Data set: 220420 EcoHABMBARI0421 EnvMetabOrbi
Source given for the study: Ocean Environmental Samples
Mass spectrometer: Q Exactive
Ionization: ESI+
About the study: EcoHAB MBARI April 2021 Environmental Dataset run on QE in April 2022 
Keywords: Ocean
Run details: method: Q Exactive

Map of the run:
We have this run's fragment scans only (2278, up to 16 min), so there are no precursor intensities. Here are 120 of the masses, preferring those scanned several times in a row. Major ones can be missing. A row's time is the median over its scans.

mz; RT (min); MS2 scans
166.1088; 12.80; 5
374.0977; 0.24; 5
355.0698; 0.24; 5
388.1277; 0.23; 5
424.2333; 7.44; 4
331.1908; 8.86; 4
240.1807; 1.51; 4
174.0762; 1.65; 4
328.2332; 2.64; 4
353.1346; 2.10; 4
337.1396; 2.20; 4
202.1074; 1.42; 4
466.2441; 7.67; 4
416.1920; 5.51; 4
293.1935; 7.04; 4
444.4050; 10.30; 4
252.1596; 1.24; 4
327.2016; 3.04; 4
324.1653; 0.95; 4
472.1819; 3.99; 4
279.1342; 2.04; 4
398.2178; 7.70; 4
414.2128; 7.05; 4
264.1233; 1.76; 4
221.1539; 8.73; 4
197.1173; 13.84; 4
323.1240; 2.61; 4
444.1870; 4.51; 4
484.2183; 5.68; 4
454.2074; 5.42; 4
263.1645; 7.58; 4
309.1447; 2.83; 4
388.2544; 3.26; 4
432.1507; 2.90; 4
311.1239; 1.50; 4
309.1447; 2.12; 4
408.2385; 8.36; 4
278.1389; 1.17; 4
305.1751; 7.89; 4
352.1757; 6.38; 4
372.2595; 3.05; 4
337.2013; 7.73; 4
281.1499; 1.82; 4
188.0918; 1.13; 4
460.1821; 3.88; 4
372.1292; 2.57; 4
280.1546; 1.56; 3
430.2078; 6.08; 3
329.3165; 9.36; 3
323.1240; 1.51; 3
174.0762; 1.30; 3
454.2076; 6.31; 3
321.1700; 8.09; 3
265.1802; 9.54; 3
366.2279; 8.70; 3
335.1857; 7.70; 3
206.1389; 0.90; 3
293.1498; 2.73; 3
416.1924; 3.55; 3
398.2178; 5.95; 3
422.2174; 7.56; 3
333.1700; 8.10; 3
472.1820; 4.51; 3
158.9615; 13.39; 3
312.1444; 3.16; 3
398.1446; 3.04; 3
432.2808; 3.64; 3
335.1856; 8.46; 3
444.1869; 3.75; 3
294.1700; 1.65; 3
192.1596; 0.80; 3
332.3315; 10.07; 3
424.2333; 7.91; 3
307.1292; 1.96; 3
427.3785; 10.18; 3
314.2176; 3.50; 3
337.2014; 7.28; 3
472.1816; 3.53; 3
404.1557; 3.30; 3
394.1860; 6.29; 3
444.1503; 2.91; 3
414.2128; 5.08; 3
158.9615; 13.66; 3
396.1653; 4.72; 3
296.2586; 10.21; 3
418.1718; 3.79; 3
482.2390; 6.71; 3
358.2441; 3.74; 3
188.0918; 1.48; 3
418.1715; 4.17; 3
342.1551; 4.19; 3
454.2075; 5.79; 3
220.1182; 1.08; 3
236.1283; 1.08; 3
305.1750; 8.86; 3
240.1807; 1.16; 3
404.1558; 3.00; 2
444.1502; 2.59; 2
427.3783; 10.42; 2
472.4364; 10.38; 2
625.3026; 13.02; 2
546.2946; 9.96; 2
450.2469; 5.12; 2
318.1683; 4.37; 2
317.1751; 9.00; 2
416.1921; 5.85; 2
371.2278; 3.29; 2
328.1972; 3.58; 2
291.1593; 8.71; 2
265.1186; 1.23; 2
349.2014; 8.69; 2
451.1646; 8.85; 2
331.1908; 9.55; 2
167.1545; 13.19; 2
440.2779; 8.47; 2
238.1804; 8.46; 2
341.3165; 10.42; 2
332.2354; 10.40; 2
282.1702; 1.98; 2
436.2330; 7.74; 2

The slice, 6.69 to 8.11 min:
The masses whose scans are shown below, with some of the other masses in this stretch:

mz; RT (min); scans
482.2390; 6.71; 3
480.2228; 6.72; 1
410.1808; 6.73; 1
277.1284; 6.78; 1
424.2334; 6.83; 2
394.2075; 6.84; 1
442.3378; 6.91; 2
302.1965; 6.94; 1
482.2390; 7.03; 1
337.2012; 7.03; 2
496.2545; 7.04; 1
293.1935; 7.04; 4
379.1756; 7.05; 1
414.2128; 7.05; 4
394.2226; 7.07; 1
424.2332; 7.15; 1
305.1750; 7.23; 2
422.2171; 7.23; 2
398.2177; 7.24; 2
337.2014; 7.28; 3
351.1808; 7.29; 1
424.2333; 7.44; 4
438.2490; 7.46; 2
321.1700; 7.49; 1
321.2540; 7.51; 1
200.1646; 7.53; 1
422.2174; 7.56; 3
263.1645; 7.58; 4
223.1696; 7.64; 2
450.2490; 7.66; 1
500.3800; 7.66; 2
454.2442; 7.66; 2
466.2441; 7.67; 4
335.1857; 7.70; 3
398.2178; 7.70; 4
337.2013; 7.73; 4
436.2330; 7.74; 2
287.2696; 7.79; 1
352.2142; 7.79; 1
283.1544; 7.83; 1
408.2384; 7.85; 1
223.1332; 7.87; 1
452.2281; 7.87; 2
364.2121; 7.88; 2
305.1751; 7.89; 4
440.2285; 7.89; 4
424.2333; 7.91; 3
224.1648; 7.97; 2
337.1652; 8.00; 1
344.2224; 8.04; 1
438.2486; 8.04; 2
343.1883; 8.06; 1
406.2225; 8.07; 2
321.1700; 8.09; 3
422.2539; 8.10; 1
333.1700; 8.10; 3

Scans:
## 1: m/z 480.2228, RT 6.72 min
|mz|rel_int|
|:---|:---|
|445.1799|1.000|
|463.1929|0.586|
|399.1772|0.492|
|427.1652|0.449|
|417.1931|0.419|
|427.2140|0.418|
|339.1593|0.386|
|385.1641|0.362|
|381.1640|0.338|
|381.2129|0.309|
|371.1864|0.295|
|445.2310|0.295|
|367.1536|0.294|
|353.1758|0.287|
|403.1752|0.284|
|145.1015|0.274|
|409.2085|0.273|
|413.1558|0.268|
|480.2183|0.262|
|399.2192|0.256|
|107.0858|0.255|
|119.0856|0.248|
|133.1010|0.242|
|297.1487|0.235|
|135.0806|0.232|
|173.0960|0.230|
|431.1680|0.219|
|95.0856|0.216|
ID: Ion C24H34NO9+, likely [M+NH4]+ of C24H30O9; structure open.
Peaks:
- 480.2183 C24H34NO9+ (precursor)
- 403.1752 C22H27O7+ loss of C2H7NO2
- 385.1641 C22H25O6+
- 371.1864 C22H27O5+
- 367.1536 C22H23O5+
- 353.1758 C22H25O4+
- 339.1593 C21H23O4+
- 297.1487 C19H21O3+
- 173.0960 C12H13O+
- 145.1015 C11H13+
- 135.0806 C9H11O+
- 133.1010 C10H13+
- 119.0856 C9H11+
- 107.0858 C8H11+
- 95.0856 C7H11+

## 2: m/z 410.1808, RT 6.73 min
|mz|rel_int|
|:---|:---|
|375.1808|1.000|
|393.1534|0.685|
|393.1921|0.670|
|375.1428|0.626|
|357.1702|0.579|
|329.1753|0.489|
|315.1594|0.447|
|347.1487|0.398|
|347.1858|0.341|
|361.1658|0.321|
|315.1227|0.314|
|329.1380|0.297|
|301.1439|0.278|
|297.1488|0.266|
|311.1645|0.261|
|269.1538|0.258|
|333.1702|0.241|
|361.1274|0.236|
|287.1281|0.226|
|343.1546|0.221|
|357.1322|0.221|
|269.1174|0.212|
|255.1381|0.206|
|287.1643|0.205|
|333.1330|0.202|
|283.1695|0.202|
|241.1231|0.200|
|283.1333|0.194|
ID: Ion C20H28NO8+, likely [M+NH4]+ of C20H24O8; structure open.
Peaks:
- 347.1487 C19H23O6+ loss of CH5NO2
- 333.1702 C19H25O5+ loss of CH3NO3
- 333.1330 C18H21O6+ loss of C2H7NO2
- 329.1380 C19H21O5+
- 315.1594 C19H23O4+ loss of CH5NO4
- 315.1227 C18H19O5+
- 301.1439 C18H21O4+
- 297.1488 C19H21O3+
- 287.1643 C18H23O3+
- 287.1281 C17H19O4+
- 283.1695 C19H23O2+
- 283.1333 C18H19O3+
- 269.1538 C18H21O2+
- 269.1174 C17H17O3+
- 255.1381 C17H19O2+
- 241.1231 C16H17O2+

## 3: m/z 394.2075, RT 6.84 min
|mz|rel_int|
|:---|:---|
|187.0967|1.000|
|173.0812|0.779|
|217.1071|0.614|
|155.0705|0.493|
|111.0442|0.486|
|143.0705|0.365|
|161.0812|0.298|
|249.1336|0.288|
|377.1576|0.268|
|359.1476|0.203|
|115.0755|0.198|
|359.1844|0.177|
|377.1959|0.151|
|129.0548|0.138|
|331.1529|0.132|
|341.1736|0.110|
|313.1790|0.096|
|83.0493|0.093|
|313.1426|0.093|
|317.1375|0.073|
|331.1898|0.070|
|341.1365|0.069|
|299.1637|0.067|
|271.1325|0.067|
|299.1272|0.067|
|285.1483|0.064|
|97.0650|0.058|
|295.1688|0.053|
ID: Ion C17H32NO9+, likely [M+NH4]+ of C17H28O9; structure open. A better scan would help confirm this.
Peaks:
- 249.1336 C11H21O6+
- 217.1071 C10H17O5+
- 187.0967 C9H15O4+
- 173.0812 C8H13O4+
- 161.0812 C7H13O4+
- 155.0705 C8H11O3+
- 143.0705 C7H11O3+
- 129.0548 C6H9O3+
- 115.0755 C6H11O2+
- 111.0442 C6H7O2+
- 97.0650 C6H9O+
- 83.0493 C5H7O+

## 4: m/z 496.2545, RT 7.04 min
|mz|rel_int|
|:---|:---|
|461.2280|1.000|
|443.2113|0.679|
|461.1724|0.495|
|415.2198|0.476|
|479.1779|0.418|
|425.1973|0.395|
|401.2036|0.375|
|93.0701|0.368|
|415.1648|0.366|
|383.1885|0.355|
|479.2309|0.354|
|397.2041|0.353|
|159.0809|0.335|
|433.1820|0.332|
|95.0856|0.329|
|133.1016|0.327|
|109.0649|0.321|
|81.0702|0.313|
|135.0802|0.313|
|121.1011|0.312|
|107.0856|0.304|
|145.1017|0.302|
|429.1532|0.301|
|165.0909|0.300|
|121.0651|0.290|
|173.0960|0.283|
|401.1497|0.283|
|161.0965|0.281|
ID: The ion is C25H38NO9+.
Peaks:
- 425.1973 C25H29O6+
- 415.2198 C20H33NO8+•
- 173.0960 C12H13O+
- 165.0909 C10H13O2+
- 161.0965 C11H13O+
- 159.0809 C11H11O+
- 145.1017 C11H13+
- 135.0802 C9H11O+
- 133.1016 C10H13+
- 121.1011 C9H13+
- 121.0651 C8H9O+
- 109.0649 C7H9O+
- 107.0856 C8H11+
- 95.0856 C7H11+
- 93.0701 C7H9+
- 81.0702 C6H9+

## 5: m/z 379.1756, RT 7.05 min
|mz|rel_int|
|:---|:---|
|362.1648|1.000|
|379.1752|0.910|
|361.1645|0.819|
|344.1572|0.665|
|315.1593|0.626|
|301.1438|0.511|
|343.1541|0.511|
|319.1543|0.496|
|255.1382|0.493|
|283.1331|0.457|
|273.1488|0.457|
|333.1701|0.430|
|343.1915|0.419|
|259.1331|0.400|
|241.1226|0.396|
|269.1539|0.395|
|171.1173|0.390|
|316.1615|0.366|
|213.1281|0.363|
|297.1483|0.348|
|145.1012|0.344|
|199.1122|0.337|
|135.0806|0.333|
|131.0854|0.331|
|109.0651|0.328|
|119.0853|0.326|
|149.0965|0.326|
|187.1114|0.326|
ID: Ion C20H27O7+, likely [M+H]+ of C20H26O7; structure open.
Peaks:
- 379.1752 C20H27O7+ (precursor)
- 361.1645 C20H25O6+ loss of H2O
- 343.1541 C20H23O5+ loss of 2 H2O
- 333.1701 C19H25O5+ loss of CH2O2
- 319.1543 C18H23O5+ loss of C2H4O2
- 315.1593 C19H23O4+ loss of CH2O2 + H2O
- 301.1438 C18H21O4+ loss of C2H6O3
- 297.1483 C19H21O3+
- 283.1331 C18H19O3+
- 273.1488 C17H21O3+
- 269.1539 C18H21O2+
- 259.1331 C16H19O3+
- 255.1382 C17H19O2+
- 241.1226 C16H17O2+
- 213.1281 C15H17O+
- 199.1122 C14H15O+
- 187.1114 C13H15O+
- 171.1173 C13H15+
- 149.0965 C10H13O+
- 145.1012 C11H13+
- 135.0806 C9H11O+
- 131.0854 C10H11+
- 119.0853 C9H11+
- 109.0651 C7H9O+

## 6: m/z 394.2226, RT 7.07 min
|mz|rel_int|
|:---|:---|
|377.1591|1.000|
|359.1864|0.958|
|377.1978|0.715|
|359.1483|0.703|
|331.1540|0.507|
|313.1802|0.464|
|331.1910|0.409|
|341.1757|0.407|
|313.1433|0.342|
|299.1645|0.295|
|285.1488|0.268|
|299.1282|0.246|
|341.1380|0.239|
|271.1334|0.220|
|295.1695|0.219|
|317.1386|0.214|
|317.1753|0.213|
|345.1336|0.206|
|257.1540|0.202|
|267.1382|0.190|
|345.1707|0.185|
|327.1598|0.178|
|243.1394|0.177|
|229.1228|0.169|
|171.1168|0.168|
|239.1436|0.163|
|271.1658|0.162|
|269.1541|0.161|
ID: Ion C21H32NO6+, likely [M+NH4]+ of C21H28O6; structure open.
Peaks:
- 359.1864 C21H27O5+ loss of H2O + NH3
- 345.1707 C20H25O5+
- 341.1757 C21H25O4+ loss of 2 H2O + NH3
- 331.1910 C20H27O4+ loss of CH5NO2
- 331.1540 C19H23O5+
- 327.1598 C20H23O4+
- 317.1753 C19H25O4+ loss of C2H7NO2
- 317.1386 C18H21O5+
- 313.1802 C20H25O3+
- 313.1433 C19H21O4+
- 299.1645 C19H23O3+
- 299.1282 C18H19O4+
- 295.1695 C20H23O2+
- 285.1488 C18H21O3+
- 269.1541 C18H21O2+
- 267.1382 C18H19O2+
- 257.1540 C17H21O2+
- 229.1228 C15H17O2+
- 171.1168 C13H15+

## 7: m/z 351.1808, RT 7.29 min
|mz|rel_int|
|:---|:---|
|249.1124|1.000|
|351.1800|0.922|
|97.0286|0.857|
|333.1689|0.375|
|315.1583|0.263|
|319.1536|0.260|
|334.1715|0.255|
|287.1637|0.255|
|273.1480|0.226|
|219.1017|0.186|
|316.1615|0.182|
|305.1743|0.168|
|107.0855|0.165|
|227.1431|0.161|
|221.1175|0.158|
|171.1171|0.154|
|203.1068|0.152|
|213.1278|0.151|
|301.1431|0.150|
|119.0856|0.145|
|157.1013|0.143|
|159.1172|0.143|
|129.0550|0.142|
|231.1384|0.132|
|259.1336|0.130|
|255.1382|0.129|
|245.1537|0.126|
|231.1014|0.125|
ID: Ion C19H27O6+, likely [M+H]+ of C19H26O6; structure open.
Peaks:
- 351.1800 C19H27O6+ (precursor)
- 319.1536 C18H23O5+ loss of CH4O
- 305.1743 C18H25O4+ loss of CH2O2
- 301.1431 C18H21O4+
- 287.1637 C18H23O3+ loss of CH2O2 + H2O
- 273.1480 C17H21O3+ loss of C2H6O3
- 259.1336 C16H19O3+ loss of C3H8O3
- 255.1382 C17H19O2+
- 249.1124 C14H17O4+
- 245.1537 C16H21O2+
- 231.1384 C15H19O2+
- 231.1014 C14H15O3+
- 227.1431 C16H19O+
- 221.1175 C13H17O3+
- 219.1017 C13H15O3+
- 213.1278 C15H17O+
- 203.1068 C13H15O2+
- 171.1171 C13H15+
- 159.1172 C12H15+
- 157.1013 C12H13+
- 129.0550 C6H9O3+
- 119.0856 C9H11+
- 107.0855 C8H11+
- 97.0286 C5H5O2+

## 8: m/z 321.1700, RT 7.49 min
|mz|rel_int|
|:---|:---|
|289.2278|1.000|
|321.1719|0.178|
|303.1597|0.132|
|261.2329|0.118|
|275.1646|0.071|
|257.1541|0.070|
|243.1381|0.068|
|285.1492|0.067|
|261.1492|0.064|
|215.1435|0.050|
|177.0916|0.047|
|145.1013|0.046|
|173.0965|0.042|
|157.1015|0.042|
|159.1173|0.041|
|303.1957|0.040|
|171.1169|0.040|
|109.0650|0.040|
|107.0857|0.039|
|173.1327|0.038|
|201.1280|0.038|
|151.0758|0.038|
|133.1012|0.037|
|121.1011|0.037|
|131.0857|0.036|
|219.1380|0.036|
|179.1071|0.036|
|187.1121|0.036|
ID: Ion C18H25O5+, likely [M+H]+ of C18H24O5; structure open.

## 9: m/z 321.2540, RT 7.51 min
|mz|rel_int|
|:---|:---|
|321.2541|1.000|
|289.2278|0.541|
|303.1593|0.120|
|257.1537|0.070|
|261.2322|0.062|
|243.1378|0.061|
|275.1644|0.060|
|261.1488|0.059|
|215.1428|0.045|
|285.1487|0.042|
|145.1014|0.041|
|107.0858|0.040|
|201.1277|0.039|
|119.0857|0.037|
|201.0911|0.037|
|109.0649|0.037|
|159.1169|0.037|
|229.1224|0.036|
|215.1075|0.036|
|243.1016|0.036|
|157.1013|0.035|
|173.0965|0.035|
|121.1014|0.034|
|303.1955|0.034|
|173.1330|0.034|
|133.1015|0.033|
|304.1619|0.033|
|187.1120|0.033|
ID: Tentative composition C19H33N2O2+.
Peaks:
- 321.2541 C19H33N2O2+ (precursor)
- 289.2278 C18H29N2O+ loss of CH4O
- 261.2322 C17H29N2+ loss of C2H4O2
- 173.1330 C13H17+
- 173.0965 C12H13O+
- 159.1169 C12H15+
- 157.1013 C12H13+
- 145.1014 C11H13+
- 133.1015 C10H13+
- 121.1014 C9H13+
- 119.0857 C9H11+
- 109.0649 C7H9O+
- 107.0858 C8H11+

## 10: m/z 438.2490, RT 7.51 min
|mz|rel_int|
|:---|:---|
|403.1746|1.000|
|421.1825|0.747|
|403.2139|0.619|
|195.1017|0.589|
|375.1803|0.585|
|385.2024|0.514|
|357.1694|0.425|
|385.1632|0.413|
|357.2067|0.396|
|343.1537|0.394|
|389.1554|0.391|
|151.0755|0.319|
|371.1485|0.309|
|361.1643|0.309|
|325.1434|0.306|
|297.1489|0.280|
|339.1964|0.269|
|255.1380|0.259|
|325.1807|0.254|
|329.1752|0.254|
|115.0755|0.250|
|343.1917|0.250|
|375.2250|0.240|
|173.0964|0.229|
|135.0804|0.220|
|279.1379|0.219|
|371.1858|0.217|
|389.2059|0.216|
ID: The ion is C23H36NO7+.
Peaks:
- 385.2024 C23H29O5+ loss of 2 H2O + NH3
- 375.1803 C21H27O6+
- 371.1858 C22H27O5+
- 361.1643 C20H25O6+
- 357.2067 C22H29O4+
- 357.1694 C21H25O5+
- 343.1917 C21H27O4+
- 343.1537 C20H23O5+
- 339.1964 C22H27O3+
- 329.1752 C20H25O4+
- 325.1807 C21H25O3+
- 325.1434 C20H21O4+
- 195.1017 C11H15O3+
- 173.0964 C12H13O+
- 151.0755 C9H11O2+
- 135.0804 C9H11O+
- 115.0755 C6H11O2+

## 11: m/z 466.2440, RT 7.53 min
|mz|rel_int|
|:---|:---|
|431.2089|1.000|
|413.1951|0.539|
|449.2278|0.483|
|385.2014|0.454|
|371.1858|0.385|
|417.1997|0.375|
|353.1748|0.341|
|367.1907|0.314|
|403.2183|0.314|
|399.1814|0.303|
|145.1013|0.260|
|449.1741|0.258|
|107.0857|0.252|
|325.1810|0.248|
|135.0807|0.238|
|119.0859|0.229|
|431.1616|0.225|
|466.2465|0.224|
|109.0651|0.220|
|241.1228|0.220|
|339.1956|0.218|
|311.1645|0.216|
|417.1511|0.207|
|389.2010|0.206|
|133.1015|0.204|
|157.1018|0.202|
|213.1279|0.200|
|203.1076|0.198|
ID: Ion C24H36NO8+, likely [M+NH4]+ of C24H32O8; structure open.
Peaks:
- 466.2465 C24H36NO8+ (precursor)
- 399.1814 C23H27O6+
- 385.2014 C23H29O5+
- 371.1858 C22H27O5+
- 367.1907 C23H27O4+
- 353.1748 C22H25O4+
- 339.1956 C22H27O3+
- 325.1810 C21H25O3+
- 241.1228 C16H17O2+
- 213.1279 C15H17O+
- 203.1076 C13H15O2+
- 157.1018 C12H13+
- 145.1013 C11H13+
- 135.0807 C9H11O+
- 133.1015 C10H13+
- 119.0859 C9H11+
- 109.0651 C7H9O+
- 107.0857 C8H11+

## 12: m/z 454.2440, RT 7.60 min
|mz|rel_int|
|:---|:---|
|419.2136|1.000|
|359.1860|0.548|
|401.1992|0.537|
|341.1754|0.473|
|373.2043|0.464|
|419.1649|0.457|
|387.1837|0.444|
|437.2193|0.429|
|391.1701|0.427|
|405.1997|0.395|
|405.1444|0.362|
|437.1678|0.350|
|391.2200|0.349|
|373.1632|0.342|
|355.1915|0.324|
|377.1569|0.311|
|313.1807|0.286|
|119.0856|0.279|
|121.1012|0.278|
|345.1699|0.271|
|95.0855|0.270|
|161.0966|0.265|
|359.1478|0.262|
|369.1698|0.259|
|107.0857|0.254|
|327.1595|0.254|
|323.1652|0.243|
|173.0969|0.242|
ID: The ion is C23H36NO8+.
Peaks:
- 369.1698 C22H25O5+
- 359.1860 C21H27O5+
- 355.1915 C22H27O4+
- 345.1699 C20H25O5+
- 341.1754 C21H25O4+
- 327.1595 C20H23O4+
- 323.1652 C21H23O3+
- 313.1807 C20H25O3+
- 173.0969 C12H13O+
- 161.0966 C11H13O+
- 121.1012 C9H13+
- 119.0856 C9H11+
- 107.0857 C8H11+
- 95.0855 C7H11+

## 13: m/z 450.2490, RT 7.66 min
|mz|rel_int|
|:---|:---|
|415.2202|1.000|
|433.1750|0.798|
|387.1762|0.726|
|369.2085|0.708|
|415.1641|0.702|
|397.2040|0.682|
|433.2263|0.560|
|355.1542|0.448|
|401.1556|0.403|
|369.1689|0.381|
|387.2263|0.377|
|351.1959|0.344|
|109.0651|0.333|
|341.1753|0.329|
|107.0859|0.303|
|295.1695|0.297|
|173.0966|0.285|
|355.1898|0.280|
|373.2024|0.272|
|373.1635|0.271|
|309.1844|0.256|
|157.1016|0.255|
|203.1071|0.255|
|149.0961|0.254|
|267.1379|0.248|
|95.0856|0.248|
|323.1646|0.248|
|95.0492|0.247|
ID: The ion is C24H36NO7+. A better scan would help confirm this.
Peaks:
- 387.2263 C19H33NO7+•
- 373.2024 C22H29O5+ loss of C2H7NO2
- 355.1542 C21H23O5+
- 351.1959 C23H27O3+
- 341.1753 C21H25O4+
- 323.1646 C21H23O3+
- 309.1844 C21H25O2+
- 203.1071 C13H15O2+
- 173.0966 C12H13O+
- 157.1016 C12H13+
- 149.0961 C10H13O+
- 109.0651 C7H9O+
- 107.0859 C8H11+
- 95.0856 C7H11+
- 95.0492 C6H7O+

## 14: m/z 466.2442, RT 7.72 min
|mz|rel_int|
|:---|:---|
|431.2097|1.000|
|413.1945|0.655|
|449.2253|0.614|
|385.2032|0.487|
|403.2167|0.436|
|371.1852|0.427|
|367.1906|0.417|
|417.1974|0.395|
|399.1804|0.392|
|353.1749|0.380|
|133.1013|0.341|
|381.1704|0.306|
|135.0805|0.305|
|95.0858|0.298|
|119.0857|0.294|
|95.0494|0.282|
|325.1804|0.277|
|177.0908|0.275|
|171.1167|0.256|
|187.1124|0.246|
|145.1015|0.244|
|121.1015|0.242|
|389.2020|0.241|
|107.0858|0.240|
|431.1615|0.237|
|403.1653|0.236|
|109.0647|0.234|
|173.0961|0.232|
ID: Ion C24H36NO8+, likely [M+NH4]+ of C24H32O8; structure open.
Peaks:
- 399.1804 C23H27O6+
- 381.1704 C23H25O5+
- 371.1852 C22H27O5+
- 367.1906 C23H27O4+
- 353.1749 C22H25O4+
- 325.1804 C21H25O3+
- 187.1124 C13H15O+
- 177.0908 C11H13O2+
- 173.0961 C12H13O+
- 171.1167 C13H15+
- 145.1015 C11H13+
- 135.0805 C9H11O+
- 133.1013 C10H13+
- 121.1015 C9H13+
- 119.0857 C9H11+
- 109.0647 C7H9O+
- 107.0858 C8H11+
- 95.0858 C7H11+
- 95.0494 C6H7O+

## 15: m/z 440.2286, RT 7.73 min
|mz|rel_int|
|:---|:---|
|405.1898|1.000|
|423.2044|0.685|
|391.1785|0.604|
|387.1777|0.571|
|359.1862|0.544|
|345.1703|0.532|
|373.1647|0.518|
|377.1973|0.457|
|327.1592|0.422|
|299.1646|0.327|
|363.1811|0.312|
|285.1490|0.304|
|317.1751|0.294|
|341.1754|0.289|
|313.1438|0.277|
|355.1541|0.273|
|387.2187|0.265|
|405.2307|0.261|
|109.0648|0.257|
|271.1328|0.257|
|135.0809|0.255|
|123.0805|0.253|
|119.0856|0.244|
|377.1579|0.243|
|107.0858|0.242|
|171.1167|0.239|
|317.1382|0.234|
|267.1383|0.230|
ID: Ion C22H34NO8+, likely [M+NH4]+ of C22H30O8; structure open.
Peaks:
- 377.1973 C21H29O6+ loss of CH5NO2
- 373.1647 C21H25O6+
- 363.1811 C20H27O6+ loss of C2H7NO2
- 359.1862 C21H27O5+
- 355.1541 C21H23O5+
- 345.1703 C20H25O5+
- 341.1754 C21H25O4+
- 327.1592 C20H23O4+
- 317.1751 C19H25O4+
- 313.1438 C19H21O4+
- 299.1646 C19H23O3+
- 171.1167 C13H15+
- 135.0809 C9H11O+
- 123.0805 C8H11O+
- 119.0856 C9H11+
- 109.0648 C7H9O+
- 107.0858 C8H11+

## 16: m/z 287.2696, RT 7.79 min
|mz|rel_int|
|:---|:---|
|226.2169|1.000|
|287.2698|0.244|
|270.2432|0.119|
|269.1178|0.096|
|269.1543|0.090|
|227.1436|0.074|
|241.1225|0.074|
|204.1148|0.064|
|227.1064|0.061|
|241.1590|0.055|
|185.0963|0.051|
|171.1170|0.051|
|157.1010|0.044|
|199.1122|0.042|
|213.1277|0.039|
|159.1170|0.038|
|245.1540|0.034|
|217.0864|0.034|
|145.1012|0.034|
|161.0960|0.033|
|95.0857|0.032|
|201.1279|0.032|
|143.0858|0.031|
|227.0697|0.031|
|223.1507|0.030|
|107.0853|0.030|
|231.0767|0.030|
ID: Tentative composition C16H35N2O2+. The call may need more than this one scan.
Possible structures for C16H34N2O2 [M+H]+ (probability):
- N-[2-(2-hydroxyethylamino)ethyl]dodecanamide, CCCCCCCCCCCC(=O)NCCNCCO 25%
- something else 75%
Peaks:
- 287.2698 C16H35N2O2+ (precursor)
- 270.2432 C16H32NO2+ loss of NH3
- 226.2169 C14H28NO+ loss of C2H7NO

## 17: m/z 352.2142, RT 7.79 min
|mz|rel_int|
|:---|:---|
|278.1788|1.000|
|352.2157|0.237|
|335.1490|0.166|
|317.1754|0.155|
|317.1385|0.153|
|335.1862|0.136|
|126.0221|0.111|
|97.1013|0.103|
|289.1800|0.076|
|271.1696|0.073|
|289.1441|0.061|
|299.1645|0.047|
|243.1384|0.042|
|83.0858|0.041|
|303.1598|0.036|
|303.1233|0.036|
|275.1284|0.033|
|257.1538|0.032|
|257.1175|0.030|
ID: By mass alone: 97.1013 C7H13+.

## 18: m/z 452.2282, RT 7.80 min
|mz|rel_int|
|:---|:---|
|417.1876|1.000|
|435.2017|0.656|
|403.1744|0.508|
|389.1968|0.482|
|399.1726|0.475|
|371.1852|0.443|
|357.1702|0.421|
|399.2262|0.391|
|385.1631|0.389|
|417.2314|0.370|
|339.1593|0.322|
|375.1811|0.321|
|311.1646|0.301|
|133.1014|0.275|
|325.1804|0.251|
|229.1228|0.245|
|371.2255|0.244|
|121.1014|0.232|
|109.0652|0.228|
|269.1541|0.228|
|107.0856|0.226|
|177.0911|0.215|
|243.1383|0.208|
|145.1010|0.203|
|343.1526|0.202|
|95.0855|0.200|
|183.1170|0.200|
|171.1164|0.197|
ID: The ion is C23H34NO8+.
Peaks:
- 435.2017 C23H31O8+ loss of NH3
- 399.2262 C20H33NO7+•
- 389.1968 C22H29O6+ loss of CH5NO2
- 375.1811 C21H27O6+ loss of C2H7NO2
- 371.1852 C22H27O5+
- 357.1702 C21H25O5+
- 339.1593 C21H23O4+
- 325.1804 C21H25O3+
- 311.1646 C20H23O3+
- 269.1541 C18H21O2+
- 243.1383 C16H19O2+
- 229.1228 C15H17O2+
- 183.1170 C14H15+
- 177.0911 C11H13O2+
- 171.1164 C13H15+
- 145.1010 C11H13+
- 133.1014 C10H13+
- 121.1014 C9H13+
- 109.0652 C7H9O+
- 107.0856 C8H11+
- 95.0855 C7H11+

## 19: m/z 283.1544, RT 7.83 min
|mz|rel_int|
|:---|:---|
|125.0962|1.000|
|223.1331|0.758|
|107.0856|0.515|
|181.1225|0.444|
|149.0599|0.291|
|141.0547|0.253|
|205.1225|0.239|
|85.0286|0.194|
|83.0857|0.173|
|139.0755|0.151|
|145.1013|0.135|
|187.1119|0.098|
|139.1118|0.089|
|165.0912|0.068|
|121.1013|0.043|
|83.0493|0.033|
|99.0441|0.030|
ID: Ion C15H23O5+, likely [M+H]+ of C15H22O5; structure open.
Peaks:
- 223.1331 C13H19O3+ loss of C2H4O2
- 205.1225 C13H17O2+ loss of C2H6O3
- 187.1119 C13H15O+
- 181.1225 C11H17O2+
- 165.0912 C10H13O2+
- 149.0599 C9H9O2+
- 145.1013 C11H13+
- 141.0547 C7H9O3+
- 139.1118 C9H15O+
- 139.0755 C8H11O2+
- 125.0962 C8H13O+
- 121.1013 C9H13+
- 107.0856 C8H11+
- 85.0286 C4H5O2+
- 83.0857 C6H11+

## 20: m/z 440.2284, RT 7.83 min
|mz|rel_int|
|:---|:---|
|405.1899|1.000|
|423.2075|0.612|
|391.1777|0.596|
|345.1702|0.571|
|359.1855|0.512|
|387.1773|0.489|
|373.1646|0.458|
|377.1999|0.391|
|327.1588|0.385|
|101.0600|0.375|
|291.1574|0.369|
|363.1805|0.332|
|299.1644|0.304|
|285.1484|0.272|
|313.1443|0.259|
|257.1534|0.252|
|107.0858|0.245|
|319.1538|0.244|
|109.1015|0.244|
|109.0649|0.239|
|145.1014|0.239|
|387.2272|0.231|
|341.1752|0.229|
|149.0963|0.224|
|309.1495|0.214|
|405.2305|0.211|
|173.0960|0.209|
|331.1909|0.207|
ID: Ion C22H34NO8+, likely [M+NH4]+ of C22H30O8; structure open.
Peaks:
- 373.1646 C21H25O6+
- 363.1805 C20H27O6+ loss of C2H7NO2
- 359.1855 C21H27O5+
- 345.1702 C20H25O5+
- 341.1752 C21H25O4+
- 331.1909 C20H27O4+
- 327.1588 C20H23O4+
- 319.1538 C18H23O5+
- 313.1443 C19H21O4+
- 309.1495 C20H21O3+
- 299.1644 C19H23O3+
- 257.1534 C17H21O2+
- 173.0960 C12H13O+
- 149.0963 C10H13O+
- 145.1014 C11H13+
- 109.1015 C8H13+
- 109.0649 C7H9O+
- 107.0858 C8H11+
- 101.0600 C5H9O2+

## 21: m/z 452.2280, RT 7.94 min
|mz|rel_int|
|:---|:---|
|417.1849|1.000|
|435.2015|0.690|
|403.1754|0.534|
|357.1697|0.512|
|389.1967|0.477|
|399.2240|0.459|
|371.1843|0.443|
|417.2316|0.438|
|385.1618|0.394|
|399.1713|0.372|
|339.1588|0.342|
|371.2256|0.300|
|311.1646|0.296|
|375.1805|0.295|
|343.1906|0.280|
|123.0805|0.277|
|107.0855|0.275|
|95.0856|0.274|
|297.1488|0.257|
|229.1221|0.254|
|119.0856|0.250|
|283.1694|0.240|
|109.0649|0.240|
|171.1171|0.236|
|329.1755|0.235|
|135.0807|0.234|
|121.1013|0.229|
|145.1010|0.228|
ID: Ion C23H34NO8+, likely [M+NH4]+ of C23H30O8; structure open.
Peaks:
- 435.2015 C23H31O8+ loss of NH3
- 403.1754 C22H27O7+
- 389.1967 C22H29O6+ loss of CH5NO2
- 375.1805 C21H27O6+ loss of C2H7NO2
- 357.1697 C21H25O5+
- 343.1906 C21H27O4+
- 339.1588 C21H23O4+
- 329.1755 C20H25O4+
- 311.1646 C20H23O3+
- 283.1694 C19H23O2+
- 229.1221 C15H17O2+
- 171.1171 C13H15+
- 145.1010 C11H13+
- 135.0807 C9H11O+
- 123.0805 C8H11O+
- 121.1013 C9H13+
- 119.0856 C9H11+
- 109.0649 C7H9O+
- 107.0855 C8H11+
- 95.0856 C7H11+

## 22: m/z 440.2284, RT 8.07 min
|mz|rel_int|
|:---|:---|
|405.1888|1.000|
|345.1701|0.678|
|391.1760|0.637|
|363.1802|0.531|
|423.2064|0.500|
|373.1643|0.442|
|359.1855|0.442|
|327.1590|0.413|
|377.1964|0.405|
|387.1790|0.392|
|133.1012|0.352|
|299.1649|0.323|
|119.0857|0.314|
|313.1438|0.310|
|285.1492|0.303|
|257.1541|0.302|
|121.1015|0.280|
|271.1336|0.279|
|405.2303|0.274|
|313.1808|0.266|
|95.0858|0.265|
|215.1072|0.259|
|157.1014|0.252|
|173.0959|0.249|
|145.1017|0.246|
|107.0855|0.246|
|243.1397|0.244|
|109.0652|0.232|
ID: The ion is C22H34NO8+.
Peaks:
- 391.1760 C21H27O7+
- 377.1964 C21H29O6+ loss of CH5NO2
- 373.1643 C21H25O6+
- 363.1802 C20H27O6+ loss of C2H7NO2
- 359.1855 C21H27O5+
- 345.1701 C20H25O5+
- 327.1590 C20H23O4+
- 313.1808 C20H25O3+
- 313.1438 C19H21O4+
- 299.1649 C19H23O3+
- 257.1541 C17H21O2+
- 215.1072 C14H15O2+
- 173.0959 C12H13O+
- 157.1014 C12H13+
- 145.1017 C11H13+
- 133.1012 C10H13+
- 121.1015 C9H13+
- 119.0857 C9H11+
- 109.0652 C7H9O+
- 107.0855 C8H11+
- 95.0858 C7H11+

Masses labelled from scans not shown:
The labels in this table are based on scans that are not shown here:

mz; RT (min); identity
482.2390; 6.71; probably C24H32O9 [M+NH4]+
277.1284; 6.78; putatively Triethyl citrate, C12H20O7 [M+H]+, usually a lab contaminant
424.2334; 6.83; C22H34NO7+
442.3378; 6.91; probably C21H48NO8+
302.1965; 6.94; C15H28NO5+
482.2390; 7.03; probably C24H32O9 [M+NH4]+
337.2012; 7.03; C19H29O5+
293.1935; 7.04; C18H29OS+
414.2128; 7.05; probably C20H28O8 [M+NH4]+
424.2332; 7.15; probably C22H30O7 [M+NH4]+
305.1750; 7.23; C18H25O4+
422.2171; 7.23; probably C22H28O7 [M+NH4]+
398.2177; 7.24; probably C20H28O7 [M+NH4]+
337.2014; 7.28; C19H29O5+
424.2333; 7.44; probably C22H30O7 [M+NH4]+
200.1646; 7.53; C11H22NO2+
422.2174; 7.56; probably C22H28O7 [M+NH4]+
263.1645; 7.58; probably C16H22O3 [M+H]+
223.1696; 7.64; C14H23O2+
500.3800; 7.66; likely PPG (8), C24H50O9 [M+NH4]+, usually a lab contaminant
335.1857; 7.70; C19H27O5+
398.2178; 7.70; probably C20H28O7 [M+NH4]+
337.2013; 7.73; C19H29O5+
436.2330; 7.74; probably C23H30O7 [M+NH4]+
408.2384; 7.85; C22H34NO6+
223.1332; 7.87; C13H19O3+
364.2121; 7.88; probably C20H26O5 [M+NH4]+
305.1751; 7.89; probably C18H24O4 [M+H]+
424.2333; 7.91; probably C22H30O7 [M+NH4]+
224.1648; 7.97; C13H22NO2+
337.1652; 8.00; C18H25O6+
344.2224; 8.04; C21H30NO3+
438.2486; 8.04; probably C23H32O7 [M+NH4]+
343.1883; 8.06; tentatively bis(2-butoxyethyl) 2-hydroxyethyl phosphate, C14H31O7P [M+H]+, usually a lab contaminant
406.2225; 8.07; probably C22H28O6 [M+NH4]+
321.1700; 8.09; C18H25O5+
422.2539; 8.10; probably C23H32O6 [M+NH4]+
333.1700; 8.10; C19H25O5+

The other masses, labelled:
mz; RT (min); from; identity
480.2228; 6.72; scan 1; probably C24H30O9 [M+NH4]+
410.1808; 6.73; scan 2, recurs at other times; probably C20H24O8 [M+NH4]+ (perhaps background, or a peak's tail)
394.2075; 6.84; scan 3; probably C17H28O9 [M+NH4]+
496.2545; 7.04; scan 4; C25H38NO9+
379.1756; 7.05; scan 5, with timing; probably [M+H-H2O]+ of the molecule that gives 414.2128 (C20H28O8)
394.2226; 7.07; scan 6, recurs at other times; probably C21H28O6 [M+NH4]+ (perhaps background, or a peak's tail)
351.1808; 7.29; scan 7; probably C19H26O6 [M+H]+
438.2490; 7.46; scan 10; C23H36NO7+
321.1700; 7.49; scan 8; probably C18H24O5 [M+H]+
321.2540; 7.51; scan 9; tentatively C19H33N2O2+
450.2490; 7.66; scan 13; probably C24H36NO7+
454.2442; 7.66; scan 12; C23H36NO8+
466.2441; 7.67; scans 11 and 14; probably C24H32O8 [M+NH4]+
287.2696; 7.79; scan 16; tentatively C16H35N2O2+
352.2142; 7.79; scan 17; not assigned
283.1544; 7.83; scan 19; probably C15H22O5 [M+H]+
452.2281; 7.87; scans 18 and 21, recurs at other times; probably C23H30O8 [M+NH4]+ (perhaps background, or a peak's tail)
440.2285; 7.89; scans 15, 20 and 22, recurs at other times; probably C22H30O8 [M+NH4]+ (perhaps background, or a peak's tail)

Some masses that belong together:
- At 7.05 min, 2 masses probably come from one molecule, C20H28O8: 414.2128 [M+NH4]+ and 379.1756 [M+H-H2O]+.